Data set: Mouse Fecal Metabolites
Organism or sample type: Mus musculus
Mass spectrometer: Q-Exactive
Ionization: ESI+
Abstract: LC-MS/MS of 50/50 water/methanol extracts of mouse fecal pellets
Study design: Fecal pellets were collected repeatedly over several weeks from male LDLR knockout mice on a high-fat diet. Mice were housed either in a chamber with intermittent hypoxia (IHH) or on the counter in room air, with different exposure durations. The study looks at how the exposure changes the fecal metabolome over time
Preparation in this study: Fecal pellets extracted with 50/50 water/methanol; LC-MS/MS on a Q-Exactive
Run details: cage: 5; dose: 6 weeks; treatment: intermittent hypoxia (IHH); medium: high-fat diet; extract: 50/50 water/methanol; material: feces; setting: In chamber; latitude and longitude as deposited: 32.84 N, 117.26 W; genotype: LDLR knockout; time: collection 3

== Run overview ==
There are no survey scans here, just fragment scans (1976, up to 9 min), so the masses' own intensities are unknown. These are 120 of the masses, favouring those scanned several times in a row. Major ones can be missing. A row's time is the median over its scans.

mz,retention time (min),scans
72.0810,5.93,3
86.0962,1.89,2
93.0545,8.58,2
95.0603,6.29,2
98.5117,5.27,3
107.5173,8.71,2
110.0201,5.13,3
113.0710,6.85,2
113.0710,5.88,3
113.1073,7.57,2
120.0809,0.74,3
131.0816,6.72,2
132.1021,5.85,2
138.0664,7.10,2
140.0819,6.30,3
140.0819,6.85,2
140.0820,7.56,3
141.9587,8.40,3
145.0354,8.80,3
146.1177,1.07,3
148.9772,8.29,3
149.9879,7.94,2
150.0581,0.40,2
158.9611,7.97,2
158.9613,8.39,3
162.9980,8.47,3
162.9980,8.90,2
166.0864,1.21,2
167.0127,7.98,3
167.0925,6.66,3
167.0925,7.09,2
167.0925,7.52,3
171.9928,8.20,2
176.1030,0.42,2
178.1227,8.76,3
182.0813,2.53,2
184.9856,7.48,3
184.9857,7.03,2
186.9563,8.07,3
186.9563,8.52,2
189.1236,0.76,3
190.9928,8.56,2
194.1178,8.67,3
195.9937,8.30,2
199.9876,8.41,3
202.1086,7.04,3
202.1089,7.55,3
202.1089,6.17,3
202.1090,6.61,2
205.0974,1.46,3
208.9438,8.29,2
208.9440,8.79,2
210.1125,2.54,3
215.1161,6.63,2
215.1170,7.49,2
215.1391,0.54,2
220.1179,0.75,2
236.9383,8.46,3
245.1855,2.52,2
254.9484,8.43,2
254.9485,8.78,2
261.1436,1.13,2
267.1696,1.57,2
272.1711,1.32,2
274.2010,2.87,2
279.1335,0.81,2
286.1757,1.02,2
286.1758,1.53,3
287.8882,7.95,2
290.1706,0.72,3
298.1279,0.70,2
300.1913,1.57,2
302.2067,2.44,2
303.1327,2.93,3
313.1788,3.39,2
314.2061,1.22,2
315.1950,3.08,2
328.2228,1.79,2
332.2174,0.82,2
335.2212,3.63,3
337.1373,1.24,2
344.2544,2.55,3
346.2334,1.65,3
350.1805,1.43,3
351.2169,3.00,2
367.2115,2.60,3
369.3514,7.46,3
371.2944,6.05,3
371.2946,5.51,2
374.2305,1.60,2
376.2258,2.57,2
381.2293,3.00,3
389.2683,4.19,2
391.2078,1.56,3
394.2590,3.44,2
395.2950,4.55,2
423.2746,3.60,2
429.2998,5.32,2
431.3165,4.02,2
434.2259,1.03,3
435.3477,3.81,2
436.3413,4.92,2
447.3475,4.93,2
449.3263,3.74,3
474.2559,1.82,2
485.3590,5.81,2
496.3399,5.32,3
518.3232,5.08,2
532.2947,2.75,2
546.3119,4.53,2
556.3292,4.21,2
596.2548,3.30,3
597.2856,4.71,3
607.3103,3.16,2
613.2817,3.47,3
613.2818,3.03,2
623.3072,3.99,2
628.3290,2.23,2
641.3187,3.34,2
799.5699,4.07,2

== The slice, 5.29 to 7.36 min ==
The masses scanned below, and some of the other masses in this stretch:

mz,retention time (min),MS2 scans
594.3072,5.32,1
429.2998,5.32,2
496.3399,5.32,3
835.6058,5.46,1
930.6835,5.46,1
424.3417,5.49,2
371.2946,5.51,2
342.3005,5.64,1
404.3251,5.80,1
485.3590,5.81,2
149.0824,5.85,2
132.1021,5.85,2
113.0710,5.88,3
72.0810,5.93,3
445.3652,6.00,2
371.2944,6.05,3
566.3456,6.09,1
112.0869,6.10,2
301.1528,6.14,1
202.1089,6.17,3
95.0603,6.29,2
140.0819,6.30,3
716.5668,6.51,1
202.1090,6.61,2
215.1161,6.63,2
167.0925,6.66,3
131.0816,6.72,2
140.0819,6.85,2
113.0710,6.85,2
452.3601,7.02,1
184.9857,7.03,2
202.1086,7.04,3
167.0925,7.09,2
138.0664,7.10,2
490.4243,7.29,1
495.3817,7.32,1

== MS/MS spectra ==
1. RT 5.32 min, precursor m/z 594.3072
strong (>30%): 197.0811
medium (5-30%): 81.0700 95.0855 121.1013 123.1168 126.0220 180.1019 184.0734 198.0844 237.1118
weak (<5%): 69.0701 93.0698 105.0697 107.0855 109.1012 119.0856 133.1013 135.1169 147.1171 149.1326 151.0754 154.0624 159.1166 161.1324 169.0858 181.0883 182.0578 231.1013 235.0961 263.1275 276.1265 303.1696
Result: Ion formula probably C31H48NO8S+. Estimated probability 0.78.
Peak formulas, by exact mass: 237.1118 = C13H17O4+; 231.1013 = C14H15O3+; 197.0811 = C10H13O4+; 180.1019 = C10H14NO2+; 151.0754 = C9H11O2+; 126.0220 = C2H8NO3S+; 123.1168 = C9H15+; 121.1013 = C9H13+; 109.1012 = C8H13+; 107.0855 = C8H11+; 95.0855 = C7H11+; 81.0700 = C6H9+

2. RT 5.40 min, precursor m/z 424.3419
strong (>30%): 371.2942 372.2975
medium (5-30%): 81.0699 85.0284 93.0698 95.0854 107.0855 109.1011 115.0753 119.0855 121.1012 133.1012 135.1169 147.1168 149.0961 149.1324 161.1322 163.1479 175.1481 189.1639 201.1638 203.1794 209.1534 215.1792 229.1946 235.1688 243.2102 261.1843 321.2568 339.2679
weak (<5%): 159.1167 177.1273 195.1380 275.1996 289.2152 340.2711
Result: [M+NH4]+ of C25H42O4; probably Methyl Deoxycholate, COC(=O)CCC(C)C1CCC2C3CCC4CC(O)CCC4(C)C3CC(O)C12C or a near isomer. Estimated probability 0.88. Likely class: Steroids and steroid derivatives.
Peak formulas, by exact mass: 371.2942 = C25H39O2+ (2 H2O + NH3 lost); 339.2679 = C24H35O+; 321.2568 = C24H33+; 235.1688 = C15H23O2+ (C10H23NO2 lost); 229.1946 = C17H25+; 215.1792 = C16H23+; 209.1534 = C13H21O2+; 203.1794 = C15H23+; 201.1638 = C15H21+; 195.1380 = C12H19O2+; 189.1639 = C14H21+; 177.1273 = C12H17O+; 175.1481 = C13H19+; 163.1479 = C12H19+; 161.1322 = C12H17+; 159.1167 = C12H15+; 149.1324 = C11H17+; 149.0961 = C10H13O+; 147.1168 = C11H15+; 135.1169 = C10H15+; 133.1012 = C10H13+; 121.1012 = C9H13+; 119.0855 = C9H11+; 115.0753 = C6H11O2+; 109.1011 = C8H13+; 107.0855 = C8H11+; 95.0854 = C7H11+; 93.0698 = C7H9+; 85.0284 = C4H5O2+; 81.0699 = C6H9+
Chance of each structure for C25H42O4 [M+NH4]+: Methyl Deoxycholate, COC(=O)CCC(C)C1CCC2C3CCC4CC(O)CCC4(C)C3CC(O)C12C, p=39%; COC(=O)CCC(C)C1CCC2C3C(O)CC4CC(O)CCC4(C)C3CCC12C, p=8%; COC(=O)CCC(C)C1CCC2C3CC(O)C4CC(O)CCC4(C)C3CCC12C, p=4%; COC(=O)CCC(C)C1CCC2C3CCC4CC(O)CCC4(C)C3C(O)CC12C, p=3%; other, p=46%

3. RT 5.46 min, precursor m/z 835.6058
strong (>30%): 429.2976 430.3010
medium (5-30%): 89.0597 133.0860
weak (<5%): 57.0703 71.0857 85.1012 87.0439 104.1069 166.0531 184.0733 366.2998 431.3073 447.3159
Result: Elutes with scan 2, and the two masses fit one molecule, C25H42O4, as [M+NH4]+ there and [2M+Na]+ here. That would make the ion C50H84NaO8+.
Peak formulas, by exact mass: 71.0857 = C5H11+; 57.0703 = C4H9+

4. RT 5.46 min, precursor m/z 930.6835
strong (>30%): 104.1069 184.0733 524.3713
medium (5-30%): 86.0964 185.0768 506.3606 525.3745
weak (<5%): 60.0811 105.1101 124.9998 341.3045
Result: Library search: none. No confident formula. Fragments with one fitting formula: 104.1069 C5H14NO+, 86.0964 C5H12N+.

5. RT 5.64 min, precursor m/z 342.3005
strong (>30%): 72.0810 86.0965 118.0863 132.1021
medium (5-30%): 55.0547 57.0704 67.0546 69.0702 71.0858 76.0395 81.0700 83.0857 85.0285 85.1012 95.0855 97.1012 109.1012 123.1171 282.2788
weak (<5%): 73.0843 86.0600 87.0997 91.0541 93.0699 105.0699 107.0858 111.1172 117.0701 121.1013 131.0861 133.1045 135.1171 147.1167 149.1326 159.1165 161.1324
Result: Tentatively 2-(pentadecanoylamino)pentanoic acid, CCCCCCCCCCCCCCC(=O)NC(CCC)C(=O)O or a related isomer (C20H39NO3, [M+H]+). Estimated probability 0.52. Likely class: Carboxylic acids and derivatives.
Peak formulas, by exact mass: 282.2788 = C18H36NO+ (C2H4O2 lost); 159.1165 = C12H15+; 135.1171 = C10H15+; 132.1021 = C6H14NO2+; 123.1171 = C9H15+; 121.1013 = C9H13+; 118.0863 = C5H12NO2+; 109.1012 = C8H13+; 107.0858 = C8H11+; 97.1012 = C7H13+; 95.0855 = C7H11+; 93.0699 = C7H9+; 86.0965 = C5H12N+; 86.0600 = C4H8NO+; 85.1012 = C6H13+; 85.0285 = C4H5O2+; 83.0857 = C6H11+; 81.0700 = C6H9+; 76.0395 = C2H6NO2+; 72.0810 = C4H10N+; 71.0858 = C5H11+; 69.0702 = C5H9+; 67.0546 = C5H7+; 57.0704 = C4H9+; 55.0547 = C4H7+

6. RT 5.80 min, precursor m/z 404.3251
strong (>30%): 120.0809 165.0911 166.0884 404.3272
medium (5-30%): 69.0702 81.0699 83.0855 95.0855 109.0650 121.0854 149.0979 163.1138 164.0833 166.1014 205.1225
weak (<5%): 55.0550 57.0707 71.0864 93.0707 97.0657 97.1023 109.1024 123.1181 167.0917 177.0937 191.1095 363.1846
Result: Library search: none. No confident formula. Fragments with one fitting formula: 120.0809 C8H10N+, 95.0855 C7H11+, 83.0855 C6H11+, 81.0699 C6H9+, 69.0702 C5H9+.

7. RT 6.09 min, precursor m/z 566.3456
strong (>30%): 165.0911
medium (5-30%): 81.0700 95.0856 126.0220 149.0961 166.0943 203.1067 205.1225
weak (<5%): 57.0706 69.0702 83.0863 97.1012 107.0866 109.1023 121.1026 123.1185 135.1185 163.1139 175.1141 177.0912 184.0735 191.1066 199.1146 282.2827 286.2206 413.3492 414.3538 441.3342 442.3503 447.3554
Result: Ion formula probably C31H52NO6S+. Estimated probability 0.80.
Peak formulas, by exact mass: 441.3342 = C29H45O3+ (C2H7NO3S lost); 205.1225 = C13H17O2+; 203.1067 = C13H15O2+; 199.1146 = C11H19OS+; 177.0912 = C11H13O2+; 165.0911 = C10H13O2+; 149.0961 = C10H13O+; 126.0220 = C2H8NO3S+; 97.1012 = C7H13+; 95.0856 = C7H11+; 81.0700 = C6H9+; 69.0702 = C5H9+

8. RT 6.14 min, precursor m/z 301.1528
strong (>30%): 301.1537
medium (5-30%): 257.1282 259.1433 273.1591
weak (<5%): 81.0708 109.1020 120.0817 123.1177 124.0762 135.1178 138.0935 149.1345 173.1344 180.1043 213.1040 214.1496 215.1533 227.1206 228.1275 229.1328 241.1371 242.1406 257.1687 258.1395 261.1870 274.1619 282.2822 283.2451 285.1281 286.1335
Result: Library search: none. Ranked ion formulas (unconfirmed): C17H21N2O3+, score 0.20. Precursor loses CO to 273.1591, C2H2O to 259.1433. Fragments with one fitting formula: 120.0817 C8H10N+.

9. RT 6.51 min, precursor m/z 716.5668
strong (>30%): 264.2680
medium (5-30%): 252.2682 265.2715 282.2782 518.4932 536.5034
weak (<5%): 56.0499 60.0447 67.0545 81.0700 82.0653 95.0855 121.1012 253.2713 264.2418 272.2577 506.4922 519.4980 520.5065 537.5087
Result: Likely the lipid HexCer 34:1;O3 (C40H77NO9, [M+H]+). Estimated probability 0.73.
Peak formulas, by exact mass: 536.5034 = C34H66NO3+ (C6H12O6 lost); 518.4932 = C34H64NO2+ (C6H14O7 lost); 282.2782 = C18H36NO+; 264.2680 = C18H34N+; 252.2682 = C17H34N+

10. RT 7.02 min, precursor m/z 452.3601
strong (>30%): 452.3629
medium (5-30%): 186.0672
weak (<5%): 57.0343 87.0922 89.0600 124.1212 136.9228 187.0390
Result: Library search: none. No confident formula. Fragments with one fitting formula: 89.0600 C4H9O2+, 87.0922 C4H11N2+, 57.0343 C3H5O+.

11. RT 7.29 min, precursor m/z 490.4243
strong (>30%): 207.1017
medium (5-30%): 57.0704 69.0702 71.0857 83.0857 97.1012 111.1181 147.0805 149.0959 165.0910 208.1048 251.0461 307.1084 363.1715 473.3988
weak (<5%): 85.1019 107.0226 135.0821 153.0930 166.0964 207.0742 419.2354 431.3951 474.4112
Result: Putatively alpha-TOCHOPHERYL ACETATE (C31H52O3, [M+NH4]+): CC(=O)Oc1c(C)c(C)c2c(c1C)CCC(C)(CCCC(C)CCCC(C)CCCC(C)C)O2 Branching and double-bond position are not determined by this spectrum. (Lipids and lipid-like molecules / Prenol lipids).
Peak formulas, by exact mass: 207.1017 = C12H15O3+; 165.0910 = C10H13O2+; 149.0959 = C10H13O+; 147.0805 = C10H11O+; 97.1012 = C7H13+; 85.1019 = C6H13+; 83.0857 = C6H11+; 71.0857 = C5H11+; 69.0702 = C5H9+; 57.0704 = C4H9+

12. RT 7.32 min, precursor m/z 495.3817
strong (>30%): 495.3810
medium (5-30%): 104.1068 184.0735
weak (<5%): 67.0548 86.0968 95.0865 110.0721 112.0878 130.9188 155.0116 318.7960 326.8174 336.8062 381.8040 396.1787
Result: Elutes with scan 11, and the two masses fit one molecule, C31H52O3, as [M+NH4]+ there and [M+Na]+ here. Without that clue: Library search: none. No confident formula. Fragments with one fitting formula: 104.1068 C5H14NO+, 86.0968 C5H12N+.

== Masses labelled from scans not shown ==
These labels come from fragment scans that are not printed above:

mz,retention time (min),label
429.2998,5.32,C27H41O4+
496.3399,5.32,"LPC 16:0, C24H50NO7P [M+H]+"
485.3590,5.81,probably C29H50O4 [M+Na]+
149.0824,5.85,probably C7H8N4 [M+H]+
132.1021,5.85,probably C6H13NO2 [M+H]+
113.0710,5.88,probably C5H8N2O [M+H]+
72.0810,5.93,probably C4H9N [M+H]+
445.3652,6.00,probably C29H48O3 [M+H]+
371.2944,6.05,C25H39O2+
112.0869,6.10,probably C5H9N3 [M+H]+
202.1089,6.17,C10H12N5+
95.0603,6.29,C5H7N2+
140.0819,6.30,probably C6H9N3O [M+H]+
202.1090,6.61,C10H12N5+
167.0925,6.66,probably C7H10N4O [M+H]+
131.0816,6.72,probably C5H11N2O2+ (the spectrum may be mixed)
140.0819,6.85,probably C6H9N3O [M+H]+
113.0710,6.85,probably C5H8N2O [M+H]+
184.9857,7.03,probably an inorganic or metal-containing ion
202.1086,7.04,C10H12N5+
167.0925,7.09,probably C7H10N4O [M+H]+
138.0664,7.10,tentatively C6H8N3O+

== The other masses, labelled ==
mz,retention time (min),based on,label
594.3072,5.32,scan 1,tentatively C31H48NO8S+
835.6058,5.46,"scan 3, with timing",probably [2M+Na]+ of the molecule that gives 424.3417 (likely Methyl Deoxycholate or an isomer)
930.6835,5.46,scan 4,unlabelled
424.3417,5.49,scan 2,"likely Methyl Deoxycholate or an isomer, C25H42O4 [M+NH4]+"
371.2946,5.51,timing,probably [M+H-2H2O]+ of the molecule that gives 424.3417 (likely Methyl Deoxycholate or an isomer)
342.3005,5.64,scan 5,"tentatively 2-(pentadecanoylamino)pentanoic acid or an isomer, C20H39NO3 [M+H]+"
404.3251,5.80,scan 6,unlabelled
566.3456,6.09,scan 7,tentatively C31H52NO6S+
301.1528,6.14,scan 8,unlabelled
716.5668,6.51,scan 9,"likely HexCer 34:1;O3, C40H77NO9 [M+H]+"
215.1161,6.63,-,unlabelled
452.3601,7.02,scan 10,unlabelled
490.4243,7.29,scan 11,"putatively alpha-TOCHOPHERYL ACETATE or an isomer, C31H52O3 [M+NH4]+"
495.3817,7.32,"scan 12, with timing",probably [M+Na]+ of the molecule that gives 490.4243 (putatively alpha-TOCHOPHERYL ACETATE or an isomer)

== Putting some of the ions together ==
- At 5.49 min, 3 masses probably come from one molecule, likely Methyl Deoxycholate or an isomer (C25H42O4): 424.3417 [M+NH4]+, 371.2946 [M+H-2H2O]+ and 835.6058 [2M+Na]+.
- At 7.29 min, 2 masses probably come from one molecule, putatively alpha-TOCHOPHERYL ACETATE or an isomer (C31H52O3): 490.4243 [M+NH4]+ and 495.3817 [M+Na]+.